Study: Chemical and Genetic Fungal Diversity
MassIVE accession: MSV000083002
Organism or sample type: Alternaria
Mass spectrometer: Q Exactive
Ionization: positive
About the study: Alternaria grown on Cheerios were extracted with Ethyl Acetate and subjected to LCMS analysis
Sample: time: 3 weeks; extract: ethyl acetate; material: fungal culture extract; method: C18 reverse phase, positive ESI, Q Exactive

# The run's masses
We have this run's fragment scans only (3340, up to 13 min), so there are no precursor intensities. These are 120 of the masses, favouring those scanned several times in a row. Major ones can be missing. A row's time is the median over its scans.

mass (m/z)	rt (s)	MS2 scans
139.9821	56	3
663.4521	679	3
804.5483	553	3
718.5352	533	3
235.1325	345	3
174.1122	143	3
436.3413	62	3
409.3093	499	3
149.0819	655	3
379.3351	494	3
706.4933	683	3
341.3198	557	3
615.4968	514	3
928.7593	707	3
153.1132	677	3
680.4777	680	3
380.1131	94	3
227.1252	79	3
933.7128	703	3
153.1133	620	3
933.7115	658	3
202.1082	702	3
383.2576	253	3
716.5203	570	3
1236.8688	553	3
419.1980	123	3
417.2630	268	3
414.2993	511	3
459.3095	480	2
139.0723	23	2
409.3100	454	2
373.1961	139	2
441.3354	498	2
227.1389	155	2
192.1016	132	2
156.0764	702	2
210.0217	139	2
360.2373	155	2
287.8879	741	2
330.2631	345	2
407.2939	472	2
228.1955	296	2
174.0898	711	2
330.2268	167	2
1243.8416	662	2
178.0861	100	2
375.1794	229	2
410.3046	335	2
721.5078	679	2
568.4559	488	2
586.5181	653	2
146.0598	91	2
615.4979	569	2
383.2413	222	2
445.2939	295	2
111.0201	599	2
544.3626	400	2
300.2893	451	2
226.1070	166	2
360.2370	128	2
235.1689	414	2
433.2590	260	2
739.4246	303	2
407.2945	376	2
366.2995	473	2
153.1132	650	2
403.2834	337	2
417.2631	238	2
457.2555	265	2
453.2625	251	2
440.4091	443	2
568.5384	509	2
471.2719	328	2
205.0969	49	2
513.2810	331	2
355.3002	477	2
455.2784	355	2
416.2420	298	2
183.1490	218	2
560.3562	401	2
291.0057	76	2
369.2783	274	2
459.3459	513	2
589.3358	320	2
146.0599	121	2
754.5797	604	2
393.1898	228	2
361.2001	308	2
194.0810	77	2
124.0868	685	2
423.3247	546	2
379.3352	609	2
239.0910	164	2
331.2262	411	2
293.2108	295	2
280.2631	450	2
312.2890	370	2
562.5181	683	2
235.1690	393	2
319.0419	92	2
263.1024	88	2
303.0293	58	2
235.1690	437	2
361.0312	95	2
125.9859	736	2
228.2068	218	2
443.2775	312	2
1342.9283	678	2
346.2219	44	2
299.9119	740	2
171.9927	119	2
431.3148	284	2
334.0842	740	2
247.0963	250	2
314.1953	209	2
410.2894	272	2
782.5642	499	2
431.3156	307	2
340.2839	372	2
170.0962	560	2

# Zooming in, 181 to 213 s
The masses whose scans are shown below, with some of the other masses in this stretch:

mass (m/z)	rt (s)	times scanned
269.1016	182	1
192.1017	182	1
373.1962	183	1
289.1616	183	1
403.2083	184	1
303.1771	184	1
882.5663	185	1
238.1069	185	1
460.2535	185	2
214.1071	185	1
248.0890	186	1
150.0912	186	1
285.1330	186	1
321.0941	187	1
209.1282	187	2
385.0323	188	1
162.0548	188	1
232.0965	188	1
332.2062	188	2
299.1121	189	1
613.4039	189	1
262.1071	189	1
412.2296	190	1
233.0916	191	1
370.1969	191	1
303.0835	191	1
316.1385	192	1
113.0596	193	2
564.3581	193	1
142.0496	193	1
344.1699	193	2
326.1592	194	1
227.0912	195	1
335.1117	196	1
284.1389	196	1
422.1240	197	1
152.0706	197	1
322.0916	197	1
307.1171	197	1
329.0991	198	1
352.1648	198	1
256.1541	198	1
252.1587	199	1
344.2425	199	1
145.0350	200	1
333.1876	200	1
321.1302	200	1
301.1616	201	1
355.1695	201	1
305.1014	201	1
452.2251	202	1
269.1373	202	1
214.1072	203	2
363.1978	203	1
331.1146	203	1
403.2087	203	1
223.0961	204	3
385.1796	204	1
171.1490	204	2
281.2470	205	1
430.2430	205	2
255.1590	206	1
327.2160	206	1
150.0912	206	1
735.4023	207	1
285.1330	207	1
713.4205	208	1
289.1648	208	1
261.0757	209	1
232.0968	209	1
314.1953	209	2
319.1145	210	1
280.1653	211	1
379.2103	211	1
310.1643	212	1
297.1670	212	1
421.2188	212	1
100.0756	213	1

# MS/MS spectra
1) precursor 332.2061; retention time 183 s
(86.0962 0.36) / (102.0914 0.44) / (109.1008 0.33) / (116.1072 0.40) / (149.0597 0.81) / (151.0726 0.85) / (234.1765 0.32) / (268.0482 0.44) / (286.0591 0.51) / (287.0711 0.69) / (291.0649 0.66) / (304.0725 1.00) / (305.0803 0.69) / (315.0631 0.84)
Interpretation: Ion formula probably C16H30NO6+. This scan alone may not settle the call. Much of the strong signal is not assigned to this ion.

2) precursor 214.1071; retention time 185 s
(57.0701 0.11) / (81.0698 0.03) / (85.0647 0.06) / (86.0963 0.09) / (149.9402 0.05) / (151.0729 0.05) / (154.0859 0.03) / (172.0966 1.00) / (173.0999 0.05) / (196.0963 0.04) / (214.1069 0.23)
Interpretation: Composition C10H16NO4+; not identified further.
Peaks:
- 214.1069 precursor
- 172.0966 C8H14NO3+ (C2H2O lost)
- 86.0963 C5H12N+
- 85.0647 C5H9O+
- 57.0701 C4H9+

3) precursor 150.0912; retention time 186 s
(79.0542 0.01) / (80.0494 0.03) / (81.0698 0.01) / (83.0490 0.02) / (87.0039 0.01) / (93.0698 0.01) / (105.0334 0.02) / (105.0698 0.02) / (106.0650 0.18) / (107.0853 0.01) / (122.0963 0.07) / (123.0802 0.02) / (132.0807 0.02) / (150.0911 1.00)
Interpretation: Composition C9H12NO+; not identified further.
Peaks:
- 150.0911 precursor
- 132.0807 C9H10N+ (H2O lost)
- 123.0802 C8H11O+ (HCN lost)
- 122.0963 C8H12N+ (CO lost)
- 107.0853 C8H11+ (HNCO lost)
- 106.0650 C7H8N+ (C2H4O lost)
- 105.0698 C8H9+ (CH3NO lost)
- 105.0334 C7H5O+ (C2H7N lost)
- 93.0698 C7H9+ (C2H3NO lost)
- 83.0490 C5H7O+ (C4H5N lost)
- 81.0698 C6H9+ (C3H3NO lost)
- 80.0494 C5H6N+ (C4H6O lost)
- 79.0542 C6H7+ (C3H5NO lost)

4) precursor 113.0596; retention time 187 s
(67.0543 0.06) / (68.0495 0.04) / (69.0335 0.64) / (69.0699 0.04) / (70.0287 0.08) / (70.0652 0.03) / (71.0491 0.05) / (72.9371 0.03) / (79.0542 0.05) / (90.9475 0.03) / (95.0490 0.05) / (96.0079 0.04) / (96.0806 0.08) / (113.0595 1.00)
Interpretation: Composition C6H9O2+; not identified further. May be an in-source fragment.
Peaks:
- 113.0595 precursor
- 95.0490 C6H7O+ (H2O lost)
- 71.0491 C4H7O+ (C2H2O lost)
- 69.0699 C5H9+ (CO2 lost)
- 69.0335 C4H5O+ (C2H4O lost)
- 67.0543 C5H7+ (CH2O2 lost)

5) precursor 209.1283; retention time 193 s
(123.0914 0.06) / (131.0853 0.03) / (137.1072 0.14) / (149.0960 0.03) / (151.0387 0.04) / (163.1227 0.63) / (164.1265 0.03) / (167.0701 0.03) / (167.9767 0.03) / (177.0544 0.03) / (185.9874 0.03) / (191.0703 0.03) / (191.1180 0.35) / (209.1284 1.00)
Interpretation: Composition C11H17N2O2+; not identified further.
Peaks:
- 209.1284 precursor
- 191.1180 C11H15N2O+ (H2O lost)
- 163.1227 C10H15N2+ (CH2O2 lost)
- 149.0960 C10H13O+ (CH4N2O lost)
- 137.1072 C8H13N2+ (C3H4O2 lost)
- 131.0853 C10H11+ (CH6N2O2 lost)
- 123.0914 C7H11N2+ (C4H6O2 lost)

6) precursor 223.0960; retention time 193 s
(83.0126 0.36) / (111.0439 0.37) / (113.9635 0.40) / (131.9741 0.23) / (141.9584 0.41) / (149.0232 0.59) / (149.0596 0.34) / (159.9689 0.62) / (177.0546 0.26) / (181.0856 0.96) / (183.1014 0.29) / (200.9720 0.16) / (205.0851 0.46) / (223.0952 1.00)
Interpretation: Likely formula C12H14O4 ([M+H]+, ion C12H15O4+).
Peaks:
- 223.0952 precursor
- 205.0851 C12H13O3+ (H2O lost)
- 181.0856 C10H13O3+ (C2H2O lost)
- 177.0546 C10H9O3+ (C2H6O lost)
- 149.0596 C9H9O2+ (C3H6O2 lost)
- 149.0232 C8H5O3+ (C4H10O lost)
- 111.0439 C6H7O2+
- 83.0126 C4H3O2+

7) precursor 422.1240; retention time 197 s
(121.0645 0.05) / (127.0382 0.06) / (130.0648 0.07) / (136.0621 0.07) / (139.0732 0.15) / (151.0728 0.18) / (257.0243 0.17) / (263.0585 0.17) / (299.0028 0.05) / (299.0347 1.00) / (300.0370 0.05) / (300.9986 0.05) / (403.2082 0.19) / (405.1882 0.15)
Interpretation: Small ions: 136.0621 C5H6N5+, 130.0648 C9H8N+, 121.0645 C8H9O+.

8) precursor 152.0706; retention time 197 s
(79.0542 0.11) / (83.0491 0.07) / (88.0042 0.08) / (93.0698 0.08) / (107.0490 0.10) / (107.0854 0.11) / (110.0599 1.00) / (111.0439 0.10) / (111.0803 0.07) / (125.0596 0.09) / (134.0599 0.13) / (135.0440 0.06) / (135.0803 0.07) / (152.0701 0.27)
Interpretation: Likely formula C8H9NO2 ([M+H]+, ion C8H10NO2+).
Peaks:
- 152.0701 precursor
- 135.0440 C8H7O2+ (NH3 lost)
- 134.0599 C8H8NO+ (H2O lost)
- 125.0596 C7H9O2+ (HCN lost)
- 111.0439 C6H7O2+ (C2H3N lost)
- 110.0599 C6H8NO+ (C2H2O lost)
- 107.0490 C7H7O+ (CH3NO lost)
- 93.0698 C7H9+ (CHNO2 lost)
- 83.0491 C5H7O+ (C3H3NO lost)
- 79.0542 C6H7+ (C2H3NO2 lost)
Candidates for C8H9NO2 [M+H]+, with the chance of each:
- Acetaminophen, CC(=O)Nc1ccc(O)cc1 50%
- 3-Acetamidophenol, CC(=O)Nc1cccc(O)c1 13%
- N-(6-oxocyclohexa-1,4-dien-1-yl)acetamide, CC(=O)NC1=CCC=CC1=O 3%
- not listed 34%

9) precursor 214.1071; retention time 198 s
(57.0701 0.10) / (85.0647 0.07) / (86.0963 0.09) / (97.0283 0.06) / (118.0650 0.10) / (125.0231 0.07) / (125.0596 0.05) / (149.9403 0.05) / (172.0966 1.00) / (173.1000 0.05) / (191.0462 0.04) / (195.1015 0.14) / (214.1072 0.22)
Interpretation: Composition C10H16NO4+; not identified further.
Peaks:
- 214.1072 precursor
- 172.0966 C8H14NO3+ (C2H2O lost)
- 125.0596 C7H9O2+ (C3H7NO2 lost)
- 125.0231 C6H5O3+ (C4H11NO lost)
- 118.0650 C8H8N+
- 97.0283 C5H5O2+
- 86.0963 C5H12N+
- 85.0647 C5H9O+
- 57.0701 C4H9+

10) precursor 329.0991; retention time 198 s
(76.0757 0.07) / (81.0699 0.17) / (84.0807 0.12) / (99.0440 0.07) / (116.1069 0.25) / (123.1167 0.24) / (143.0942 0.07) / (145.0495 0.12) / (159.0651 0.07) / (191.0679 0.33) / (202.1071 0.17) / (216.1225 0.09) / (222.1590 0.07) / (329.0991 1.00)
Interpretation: Small ions: 159.0651 C7H11O4+, 145.0495 C6H9O4+, 123.1167 C9H15+, 116.1069 C6H14NO+, 99.0440 C5H7O2+, 84.0807 C5H10N+, 81.0699 C6H9+, 76.0757 C3H10NO+.

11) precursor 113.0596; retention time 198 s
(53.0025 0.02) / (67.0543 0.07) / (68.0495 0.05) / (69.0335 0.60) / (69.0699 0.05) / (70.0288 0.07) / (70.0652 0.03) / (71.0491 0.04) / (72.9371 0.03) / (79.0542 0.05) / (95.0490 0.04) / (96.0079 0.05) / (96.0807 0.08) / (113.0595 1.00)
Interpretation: Composition C6H9O2+; not identified further.
Peaks:
- 113.0595 precursor
- 95.0490 C6H7O+ (H2O lost)
- 71.0491 C4H7O+ (C2H2O lost)
- 69.0699 C5H9+ (CO2 lost)
- 69.0335 C4H5O+ (C2H4O lost)
- 67.0543 C5H7+ (CH2O2 lost)
Candidates for C6H10O3 [M+H-H2O]+, with the chance of each:
- (Hydroxyethyl)methacrylate, C=C(C)C(=O)OCCO 39%
- not listed 61%

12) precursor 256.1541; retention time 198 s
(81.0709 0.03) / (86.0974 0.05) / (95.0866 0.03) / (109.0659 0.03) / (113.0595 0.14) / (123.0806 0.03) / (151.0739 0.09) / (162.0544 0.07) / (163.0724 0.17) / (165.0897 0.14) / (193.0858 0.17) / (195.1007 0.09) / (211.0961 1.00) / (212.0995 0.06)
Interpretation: Ion formula probably C13H22NO4+. This scan alone may not settle the call.
Peaks:
- 211.0961 C11H15O4+ (C2H7N lost)
- 195.1007 C11H15O3+ (C2H7NO lost)
- 193.0858 C11H13O3+
- 113.0595 C6H9O2+

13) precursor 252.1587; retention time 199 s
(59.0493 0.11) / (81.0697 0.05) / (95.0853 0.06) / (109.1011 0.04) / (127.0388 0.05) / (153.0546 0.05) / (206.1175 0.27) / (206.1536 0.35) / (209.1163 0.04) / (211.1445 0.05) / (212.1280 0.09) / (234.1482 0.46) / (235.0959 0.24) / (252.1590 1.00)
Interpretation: Composition C14H22NO3+; not identified further.
Peaks:
- 252.1590 precursor
- 234.1482 C14H20NO2+ (H2O lost)
- 212.1280 C11H18NO3+ (C3H4 lost)
- 209.1163 C12H17O3+ (C2H5N lost)
- 206.1536 C13H20NO+ (CH2O2 lost)
- 206.1175 C12H16NO2+ (C2H6O lost)
- 153.0546 C8H9O3+ (C6H13N lost)
- 127.0388 C6H7O3+
- 109.1011 C8H13+
- 95.0853 C7H11+
- 81.0697 C6H9+
- 59.0493 C3H7O+

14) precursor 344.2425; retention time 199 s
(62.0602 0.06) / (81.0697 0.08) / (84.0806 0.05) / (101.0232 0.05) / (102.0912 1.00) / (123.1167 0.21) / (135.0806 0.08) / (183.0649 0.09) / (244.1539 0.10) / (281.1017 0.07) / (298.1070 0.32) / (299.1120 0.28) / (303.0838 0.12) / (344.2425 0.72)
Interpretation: Likely formula C18H33NO5 ([M+H]+, ion C18H34NO5+).
Peaks:
- 344.2425 precursor
- 244.1539 C12H22NO4+
- 183.0649 C9H11O4+
- 135.0806 C9H11O+
- 123.1167 C9H15+
- 102.0912 C5H12NO+
- 101.0232 C4H5O3+
- 84.0806 C5H10N+
- 81.0697 C6H9+
- 62.0602 C2H8NO+

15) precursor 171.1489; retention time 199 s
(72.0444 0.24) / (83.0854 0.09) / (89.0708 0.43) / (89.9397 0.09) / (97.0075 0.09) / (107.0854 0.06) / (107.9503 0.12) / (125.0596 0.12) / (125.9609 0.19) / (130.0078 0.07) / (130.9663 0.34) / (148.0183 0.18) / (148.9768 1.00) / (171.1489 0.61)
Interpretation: Ion formula probably C9H19N2O+. Much of the strong signal is not assigned to this ion.

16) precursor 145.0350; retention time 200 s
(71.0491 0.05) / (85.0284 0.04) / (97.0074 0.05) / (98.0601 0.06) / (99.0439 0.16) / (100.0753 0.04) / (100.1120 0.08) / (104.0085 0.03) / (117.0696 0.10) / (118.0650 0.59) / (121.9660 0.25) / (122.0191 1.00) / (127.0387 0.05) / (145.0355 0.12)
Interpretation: Small ions: 99.0439 C5H7O2+.

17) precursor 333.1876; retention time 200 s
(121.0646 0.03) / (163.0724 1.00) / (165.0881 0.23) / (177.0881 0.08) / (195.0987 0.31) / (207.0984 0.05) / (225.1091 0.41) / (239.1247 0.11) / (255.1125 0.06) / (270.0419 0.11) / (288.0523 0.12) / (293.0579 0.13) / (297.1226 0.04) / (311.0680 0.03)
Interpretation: Likely formula C12H24N6O5 ([M+H]+, ion C12H25N6O5+).
Peaks:
- 239.1247 C9H15N6O2+
- 177.0881 C7H9N6+
- 165.0881 C6H9N6+
- 163.0724 C6H7N6+
Candidates for C12H24N6O5 [M+H]+, with the chance of each:
- COCN(COC)c1nc(NCO)nc(N(COC)COC)n1 47%
- COCNc1nc(N(CO)COC)nc(N(COC)COC)n1 30%
- not listed 23%

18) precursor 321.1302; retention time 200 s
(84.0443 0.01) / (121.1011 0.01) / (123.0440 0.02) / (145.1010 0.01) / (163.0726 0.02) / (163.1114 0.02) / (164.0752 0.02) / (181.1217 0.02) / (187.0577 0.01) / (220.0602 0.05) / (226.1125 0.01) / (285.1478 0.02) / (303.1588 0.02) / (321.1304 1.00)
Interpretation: Ion formula probably C15H22NaO6+.
Peaks:
- 321.1304 precursor
- 187.0577 C6H12NaO5+
- 181.1217 C11H17O2+
- 163.1114 C11H15O+
- 163.0726 C8H12NaO2+
- 145.1010 C11H13+
- 123.0440 C7H7O2+
Candidates for C15H22O6 [M+Na]+, with the chance of each:
- Pseudo-anisatin, CC1CC(O)C2(O)C13CC(=O)OCC2(C)C(C)(O)C(=O)C3 14%
- not listed 86%

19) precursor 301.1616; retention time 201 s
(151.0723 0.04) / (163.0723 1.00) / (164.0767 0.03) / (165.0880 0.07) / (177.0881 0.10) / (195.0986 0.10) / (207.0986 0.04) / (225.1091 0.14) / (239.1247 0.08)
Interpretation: Likely formula C11H20N6O4 ([M+H]+, ion C11H21N6O4+).
Peaks:
- 239.1247 C9H15N6O2+ (C2H6O2 lost)
- 225.1091 C8H13N6O2+ (C3H8O2 lost)
- 195.0986 C7H11N6O+
- 165.0880 C6H9N6+
- 163.0723 C6H7N6+
Candidates, with the chance of each:
- COCNc1nc(N(CO)COC)nc(N(CO)COC)n1 as [M+H-H2O]+ 18%
- COCNc1nc(NC(C)=O)nc(N(COC)COC)n1 as [M+H]+ 7%
- COCN(CO)c1nc(NCO)nc(N(COC)COC)n1 as [M+H-H2O]+ 6%
- COCNc1nc(N(C)COC)nc(N(C=O)COC)n1 as [M+H]+ 4%
- not listed 65%

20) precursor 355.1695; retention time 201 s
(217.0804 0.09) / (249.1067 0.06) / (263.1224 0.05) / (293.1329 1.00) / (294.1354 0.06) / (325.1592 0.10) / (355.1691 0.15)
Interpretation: Elutes with scan 17, and together they fit one molecule, C12H24N6O5, as [M+H]+ there and [M+Na]+ here. That would make the ion C12H24N6NaO5+.
Peaks:
- 355.1691 precursor
- 325.1592 C11H22N6NaO4+ (CH2O lost)
- 293.1329 C10H18N6NaO3+ (C2H6O2 lost)
- 263.1224 C9H16N6NaO2+ (C3H8O3 lost)
- 249.1067 C8H14N6NaO2+
Candidates for C12H24N6O5 [M+Na]+, with the chance of each:
- COCN(COC)c1nc(NCO)nc(N(COC)COC)n1 20%
- COCNc1nc(N(CO)COC)nc(N(COC)COC)n1 15%
- not listed 65%

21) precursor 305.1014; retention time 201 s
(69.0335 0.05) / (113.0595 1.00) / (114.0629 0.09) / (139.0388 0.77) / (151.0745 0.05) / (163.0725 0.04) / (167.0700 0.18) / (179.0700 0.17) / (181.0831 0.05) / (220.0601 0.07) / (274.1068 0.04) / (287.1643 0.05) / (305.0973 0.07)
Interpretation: Likely formula C16H16O6 ([M+H]+, ion C16H17O6+).
Peaks:
- 179.0700 C10H11O3+
- 167.0700 C9H11O3+
- 151.0745 C9H11O2+
- 139.0388 C7H7O3+
- 113.0595 C6H9O2+
- 69.0335 C4H5O+

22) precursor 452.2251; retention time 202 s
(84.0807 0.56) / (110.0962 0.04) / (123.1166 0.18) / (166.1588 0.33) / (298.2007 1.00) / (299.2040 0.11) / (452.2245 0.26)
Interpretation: Tentatively COC(=O)CCC(=O)OCCN1C(C)(C)CC(OC(=O)CCC(=O)OC)CC1(C)C (C21H35NO8, [M+Na]+).
Peaks:
- 452.2245 precursor
- 298.2007 C16H28NO4+
- 166.1588 C11H20N+
- 123.1166 C9H15+
- 110.0962 C7H12N+
- 84.0807 C5H10N+
Candidates for C21H35NO8 [M+Na]+, with the chance of each:
- COC(=O)CCC(=O)OCCN1C(C)(C)CC(OC(=O)CCC(=O)OC)CC1(C)C 52%
- not listed 48%

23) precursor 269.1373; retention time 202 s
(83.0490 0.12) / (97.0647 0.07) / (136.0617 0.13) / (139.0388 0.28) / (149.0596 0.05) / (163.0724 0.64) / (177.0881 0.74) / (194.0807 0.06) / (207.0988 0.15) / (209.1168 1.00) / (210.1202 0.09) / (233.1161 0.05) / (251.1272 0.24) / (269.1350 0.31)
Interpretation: Composition C14H21O5+; not identified further. This scan alone may not settle the call.

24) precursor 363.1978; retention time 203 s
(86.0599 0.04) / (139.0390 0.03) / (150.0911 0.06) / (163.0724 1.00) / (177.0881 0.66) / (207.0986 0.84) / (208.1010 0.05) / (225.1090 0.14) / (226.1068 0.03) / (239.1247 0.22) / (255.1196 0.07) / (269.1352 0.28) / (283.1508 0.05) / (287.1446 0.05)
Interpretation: Likely formula C13H26N6O6 ([M+H]+, ion C13H27N6O6+). Likely class: Organonitrogen compounds.
Peaks:
- 283.1508 C11H19N6O3+
- 269.1352 C10H17N6O3+
- 177.0881 C7H9N6+
- 163.0724 C6H7N6+
- 150.0911 C9H12NO+
Candidates for C13H26N6O6 [M+H]+, with the chance of each:
- COCN(CO)c1nc(N(CO)COC)nc(N(COC)COC)n1 46%
- COCN(COC)c1nc(N(CO)CO)nc(N(COC)COC)n1 23%
- not listed 31%

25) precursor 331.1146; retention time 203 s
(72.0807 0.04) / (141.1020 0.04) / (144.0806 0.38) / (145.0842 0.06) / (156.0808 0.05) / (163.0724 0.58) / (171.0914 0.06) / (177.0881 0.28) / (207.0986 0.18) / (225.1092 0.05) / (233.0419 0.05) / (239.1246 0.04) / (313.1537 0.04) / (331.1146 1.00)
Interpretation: Ion formula probably C16H20NaO6+. Another ion of the same compound would help confirm this.
Peaks:
- 331.1146 precursor
- 233.0419 C10H10NaO5+ (C6H10O lost)
- 207.0986 C10H16NaO3+
- 177.0881 C9H14NaO2+
- 163.0724 C8H12NaO2+

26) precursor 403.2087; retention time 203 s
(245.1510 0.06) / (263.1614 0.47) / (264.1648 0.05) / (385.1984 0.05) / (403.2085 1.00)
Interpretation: Likely formula C21H32O6 ([M+Na]+, ion C21H32NaO6+).
Peaks:
- 403.2085 precursor
- 385.1984 C21H30NaO5+ (H2O lost)
- 263.1614 C14H24NaO3+
- 245.1510 C14H22NaO2+

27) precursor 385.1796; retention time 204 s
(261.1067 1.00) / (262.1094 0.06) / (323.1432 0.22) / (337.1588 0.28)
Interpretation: Elutes with scan 24, and together they fit one molecule, C13H26N6O6, as [M+H]+ there and [M+Na]+ here. The ion is then C13H26N6NaO6+.
Peaks:
- 337.1588 C12H22N6NaO4+ (CH4O2 lost)
- 323.1432 C11H20N6NaO4+ (C2H6O2 lost)
- 261.1067 C8H15N5O5+•
Candidates for C13H26N6O6 [M+Na]+, with the chance of each:
- COCN(COC)c1nc(N(CO)CO)nc(N(COC)COC)n1 32%
- COCN(CO)c1nc(N(CO)COC)nc(N(COC)COC)n1 12%
- not listed 56%

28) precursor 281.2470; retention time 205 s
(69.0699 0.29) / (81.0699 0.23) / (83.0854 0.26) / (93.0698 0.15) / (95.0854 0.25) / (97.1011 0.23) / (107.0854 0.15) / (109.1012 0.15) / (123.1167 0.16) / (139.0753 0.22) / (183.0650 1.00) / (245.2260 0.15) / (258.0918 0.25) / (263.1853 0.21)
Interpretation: Composition C18H33O2+; not identified further.
Peaks:
- 245.2260 C18H29+ (2 H2O lost)
- 139.0753 C8H11O2+
- 123.1167 C9H15+
- 109.1012 C8H13+
- 107.0854 C8H11+
- 97.1011 C7H13+
- 95.0854 C7H11+
- 93.0698 C7H9+
- 83.0854 C6H11+
- 81.0699 C6H9+
- 69.0699 C5H9+

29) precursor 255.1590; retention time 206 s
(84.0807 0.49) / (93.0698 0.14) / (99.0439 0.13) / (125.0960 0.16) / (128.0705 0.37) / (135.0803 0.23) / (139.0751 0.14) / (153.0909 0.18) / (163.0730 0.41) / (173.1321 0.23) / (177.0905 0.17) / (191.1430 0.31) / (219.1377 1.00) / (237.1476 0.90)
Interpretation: Precursor loses H2O to 237.1476, 2 H2O to 219.1377, CH2O2 + H2O to 191.1430. Small ions: 153.0909 C9H13O2+, 135.0803 C9H11O+, 125.0960 C8H13O+, 99.0439 C5H7O2+, 93.0698 C7H9+, 84.0807 C5H10N+.

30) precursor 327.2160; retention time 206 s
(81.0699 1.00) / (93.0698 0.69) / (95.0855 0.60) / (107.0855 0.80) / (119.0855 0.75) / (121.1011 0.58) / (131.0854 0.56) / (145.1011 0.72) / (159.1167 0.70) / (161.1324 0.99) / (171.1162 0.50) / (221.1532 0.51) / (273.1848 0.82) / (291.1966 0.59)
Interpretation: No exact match. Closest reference: FA 18:2;O3 ([M+H-H2O]+ 311.2217), shifted by +15.9949 (+O). Ion formula C18H31O5+. The formula is firmer than the structure.
Peaks:
- 273.1848 C18H25O2+ (3 H2O lost)
- 171.1162 C13H15+
- 161.1324 C12H17+
- 159.1167 C12H15+
- 145.1011 C11H13+
- 131.0854 C10H11+
- 119.0855 C9H11+
- 107.0855 C8H11+
- 95.0855 C7H11+
- 93.0698 C7H9+
- 81.0699 C6H9+

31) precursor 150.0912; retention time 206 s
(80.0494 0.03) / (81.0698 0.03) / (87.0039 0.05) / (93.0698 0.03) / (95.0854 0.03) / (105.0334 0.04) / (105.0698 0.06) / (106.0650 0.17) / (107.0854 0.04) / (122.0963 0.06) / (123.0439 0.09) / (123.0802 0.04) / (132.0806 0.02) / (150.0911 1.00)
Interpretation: Composition C9H12NO+; not identified further.
Peaks:
- 150.0911 precursor
- 132.0806 C9H10N+ (H2O lost)
- 123.0802 C8H11O+ (HCN lost)
- 122.0963 C8H12N+ (CO lost)
- 107.0854 C8H11+ (HNCO lost)
- 106.0650 C7H8N+ (C2H4O lost)
- 105.0698 C8H9+ (CH3NO lost)
- 105.0334 C7H5O+ (C2H7N lost)
- 95.0854 C7H11+ (C2HNO lost)
- 93.0698 C7H9+ (C2H3NO lost)
- 81.0698 C6H9+ (C3H3NO lost)
- 80.0494 C5H6N+ (C4H6O lost)

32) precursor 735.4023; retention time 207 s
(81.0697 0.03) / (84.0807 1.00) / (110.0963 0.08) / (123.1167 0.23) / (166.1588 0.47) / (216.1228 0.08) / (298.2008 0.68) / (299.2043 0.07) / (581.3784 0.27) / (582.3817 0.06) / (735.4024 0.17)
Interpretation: Small ions: 166.1588 C11H20N+, 123.1167 C9H15+, 110.0963 C7H12N+, 84.0807 C5H10N+.

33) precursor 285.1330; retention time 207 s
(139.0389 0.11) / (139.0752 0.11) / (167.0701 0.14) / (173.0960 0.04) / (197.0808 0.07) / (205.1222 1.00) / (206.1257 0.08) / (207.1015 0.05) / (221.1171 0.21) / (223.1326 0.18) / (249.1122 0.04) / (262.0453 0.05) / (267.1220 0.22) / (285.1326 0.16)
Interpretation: Likely formula C14H20O6 ([M+H]+, ion C14H21O6+).
Peaks:
- 285.1326 precursor
- 267.1220 C14H19O5+ (H2O lost)
- 249.1122 C14H17O4+ (2 H2O lost)
- 223.1326 C13H19O3+ (CH2O3 lost)
- 221.1171 C13H17O3+ (CH2O2 + H2O lost)
- 207.1015 C12H15O3+ (C2H6O3 lost)
- 205.1222 C13H17O2+ (CH4O4 lost)
- 197.0808 C10H13O4+ (C4H8O2 lost)
- 173.0960 C12H13O+
- 167.0701 C9H11O3+
- 139.0752 C8H11O2+
- 139.0389 C7H7O3+
Candidates for C14H20O6 [M+H]+, with the chance of each:
- COc1cc(C(C)CC(C)(O)CC(=O)O)oc(=O)c1C 43%
- not listed 57%

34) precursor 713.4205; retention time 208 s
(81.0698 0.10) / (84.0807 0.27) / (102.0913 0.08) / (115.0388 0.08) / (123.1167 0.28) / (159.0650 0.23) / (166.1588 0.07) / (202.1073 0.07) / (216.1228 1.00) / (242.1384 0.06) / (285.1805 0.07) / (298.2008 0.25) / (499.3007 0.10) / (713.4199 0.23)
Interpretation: Ion formula probably C36H61N2O12+.
Peaks:
- 713.4199 precursor
- 499.3007 C25H43N2O8+
- 298.2008 C16H28NO4+
- 285.1805 C14H25N2O4+
- 242.1384 C12H20NO4+
- 216.1228 C10H18NO4+
- 202.1073 C9H16NO4+
- 166.1588 C11H20N+
- 159.0650 C7H11O4+
- 123.1167 C9H15+
- 115.0388 C5H7O3+
- 102.0913 C5H12NO+
- 84.0807 C5H10N+
- 81.0698 C6H9+

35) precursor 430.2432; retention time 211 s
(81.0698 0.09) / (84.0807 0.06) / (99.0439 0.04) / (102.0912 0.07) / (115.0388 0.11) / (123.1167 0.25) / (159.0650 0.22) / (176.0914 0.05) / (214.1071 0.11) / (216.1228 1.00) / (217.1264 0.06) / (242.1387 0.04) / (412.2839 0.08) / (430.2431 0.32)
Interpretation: Comes out with scan 22, and together they fit one molecule, C21H35NO8, as [M+Na]+ there and [M+H]+ here. [M+H]+ of C21H35NO8, probably COC(=O)CCC(=O)OCCN1C(C)(C)CC(OC(=O)CCC(=O)OC)CC1(C)C. Likely class: Carboxylic acids and derivatives.
Peaks:
- 430.2431 precursor
- 242.1387 C12H20NO4+
- 216.1228 C10H18NO4+
- 214.1071 C10H16NO4+
- 176.0914 C7H14NO4+
- 159.0650 C7H11O4+ (piece *CCOC(=O)CCC(=O)OC)
- 123.1167 C9H15+
- 115.0388 C5H7O3+ (piece *C(=O)CCC(=O)OC)
- 102.0912 C5H12NO+
- 99.0439 C5H7O2+
- 84.0807 C5H10N+ tetrahydropyridinium (piperidine type)
- 81.0698 C6H9+
Candidates for C21H35NO8 [M+H]+, with the chance of each:
- COC(=O)CCC(=O)OCCN1C(C)(C)CC(OC(=O)CCC(=O)OC)CC1(C)C 76%
- not listed 24%

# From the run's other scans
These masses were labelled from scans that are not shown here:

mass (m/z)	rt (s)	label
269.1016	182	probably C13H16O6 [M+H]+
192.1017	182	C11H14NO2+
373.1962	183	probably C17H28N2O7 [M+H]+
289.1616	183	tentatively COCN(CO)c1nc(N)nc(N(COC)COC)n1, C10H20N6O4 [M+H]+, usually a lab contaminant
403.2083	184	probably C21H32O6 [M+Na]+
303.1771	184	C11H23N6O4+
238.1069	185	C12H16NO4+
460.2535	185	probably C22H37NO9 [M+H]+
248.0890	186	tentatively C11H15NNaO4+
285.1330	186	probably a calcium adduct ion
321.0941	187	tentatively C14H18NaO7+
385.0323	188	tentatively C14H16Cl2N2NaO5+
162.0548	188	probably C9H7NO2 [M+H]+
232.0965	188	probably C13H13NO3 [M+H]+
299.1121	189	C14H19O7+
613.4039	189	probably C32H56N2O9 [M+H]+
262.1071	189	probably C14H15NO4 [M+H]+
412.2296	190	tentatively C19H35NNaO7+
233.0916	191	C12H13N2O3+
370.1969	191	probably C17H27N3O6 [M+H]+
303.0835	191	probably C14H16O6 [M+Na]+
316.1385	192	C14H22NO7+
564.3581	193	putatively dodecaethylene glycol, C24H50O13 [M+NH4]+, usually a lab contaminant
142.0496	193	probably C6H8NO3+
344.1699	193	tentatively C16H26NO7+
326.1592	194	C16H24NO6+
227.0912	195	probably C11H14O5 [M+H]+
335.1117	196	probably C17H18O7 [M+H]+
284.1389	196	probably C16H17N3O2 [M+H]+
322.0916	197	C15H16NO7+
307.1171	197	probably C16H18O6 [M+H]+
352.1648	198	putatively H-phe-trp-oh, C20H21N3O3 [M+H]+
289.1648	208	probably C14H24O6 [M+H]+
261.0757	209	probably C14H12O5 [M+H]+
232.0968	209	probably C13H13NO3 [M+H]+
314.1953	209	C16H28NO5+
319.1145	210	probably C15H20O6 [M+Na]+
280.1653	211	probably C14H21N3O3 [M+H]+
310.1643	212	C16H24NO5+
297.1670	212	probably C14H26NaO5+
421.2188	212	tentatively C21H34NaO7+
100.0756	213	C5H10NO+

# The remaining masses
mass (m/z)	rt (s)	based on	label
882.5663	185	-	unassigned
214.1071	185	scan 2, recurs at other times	C10H16NO4+ (perhaps background, or a peak's tail)
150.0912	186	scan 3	C9H12NO+
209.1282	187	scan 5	C11H17N2O2+
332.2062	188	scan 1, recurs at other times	tentatively C16H30NO6+ (the spectrum may be mixed) (perhaps background, or a peak's tail)
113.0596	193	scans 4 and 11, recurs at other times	C6H9O2+ (perhaps background, or a peak's tail)
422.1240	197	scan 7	unassigned
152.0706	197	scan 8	probably C8H9NO2 [M+H]+
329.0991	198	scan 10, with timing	probably [M+Na]+ of the molecule that gives 307.1171 (C16H18O6)
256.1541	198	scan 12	tentatively C13H22NO4+
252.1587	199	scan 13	C14H22NO3+
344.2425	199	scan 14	probably C18H33NO5 [M+H]+
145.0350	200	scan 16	unassigned
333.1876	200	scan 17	probably C12H24N6O5 [M+H]+
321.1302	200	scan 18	tentatively C15H22NaO6+
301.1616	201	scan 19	probably C11H20N6O4 [M+H]+
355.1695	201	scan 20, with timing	probably [M+Na]+ of the molecule that gives 333.1876 (C12H24N6O5)
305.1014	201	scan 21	probably C16H16O6 [M+H]+
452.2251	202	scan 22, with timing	probably [M+Na]+ of the molecule that gives 430.2430 (C21H35NO8), usually a lab contaminant
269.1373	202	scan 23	probably C14H21O5+
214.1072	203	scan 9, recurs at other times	C10H16NO4+ (perhaps background, or a peak's tail)
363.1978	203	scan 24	probably C13H26N6O6 [M+H]+
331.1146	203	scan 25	tentatively C16H20NaO6+
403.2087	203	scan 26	probably C21H32O6 [M+Na]+
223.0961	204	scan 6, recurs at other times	probably C12H14O4 [M+H]+ (perhaps background, or a peak's tail)
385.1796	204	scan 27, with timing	probably [M+Na]+ of the molecule that gives 363.1978 (C13H26N6O6)
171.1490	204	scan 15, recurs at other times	tentatively C9H19N2O+ (the spectrum may be mixed) (perhaps background, or a peak's tail)
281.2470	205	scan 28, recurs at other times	C18H33O2+ (perhaps background, or a peak's tail)
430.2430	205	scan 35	likely COC(=O)CCC(=O)OCCN1C(C)(C)CC(OC(=O)CCC(=O)OC)CC1(C)C, C21H35NO8 [M+H]+, usually a lab contaminant
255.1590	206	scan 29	unassigned
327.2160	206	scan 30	C18H31O5+
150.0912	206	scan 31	C9H12NO+
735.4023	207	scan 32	unassigned
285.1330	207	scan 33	probably C14H20O6 [M+H]+
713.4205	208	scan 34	tentatively C36H61N2O12+
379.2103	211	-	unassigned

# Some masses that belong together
- At 197 s, 2 masses probably come from one molecule, C16H18O6: 307.1171 [M+H]+ and 329.0991 [M+Na]+.
- At 200 s, 2 masses probably come from one molecule, C12H24N6O5: 333.1876 [M+H]+ and 355.1695 [M+Na]+.
- At 203 s, 2 masses probably come from one molecule, C13H26N6O6: 363.1978 [M+H]+ and 385.1796 [M+Na]+.
- At 205 s, 2 masses probably come from one molecule, likely COC(=O)CCC(=O)OCCN1C(C)(C)CC(OC(=O)CCC(=O)OC)CC1(C)C (C21H35NO8), usually a lab contaminant: 430.2430 [M+H]+ and 452.2251 [M+Na]+.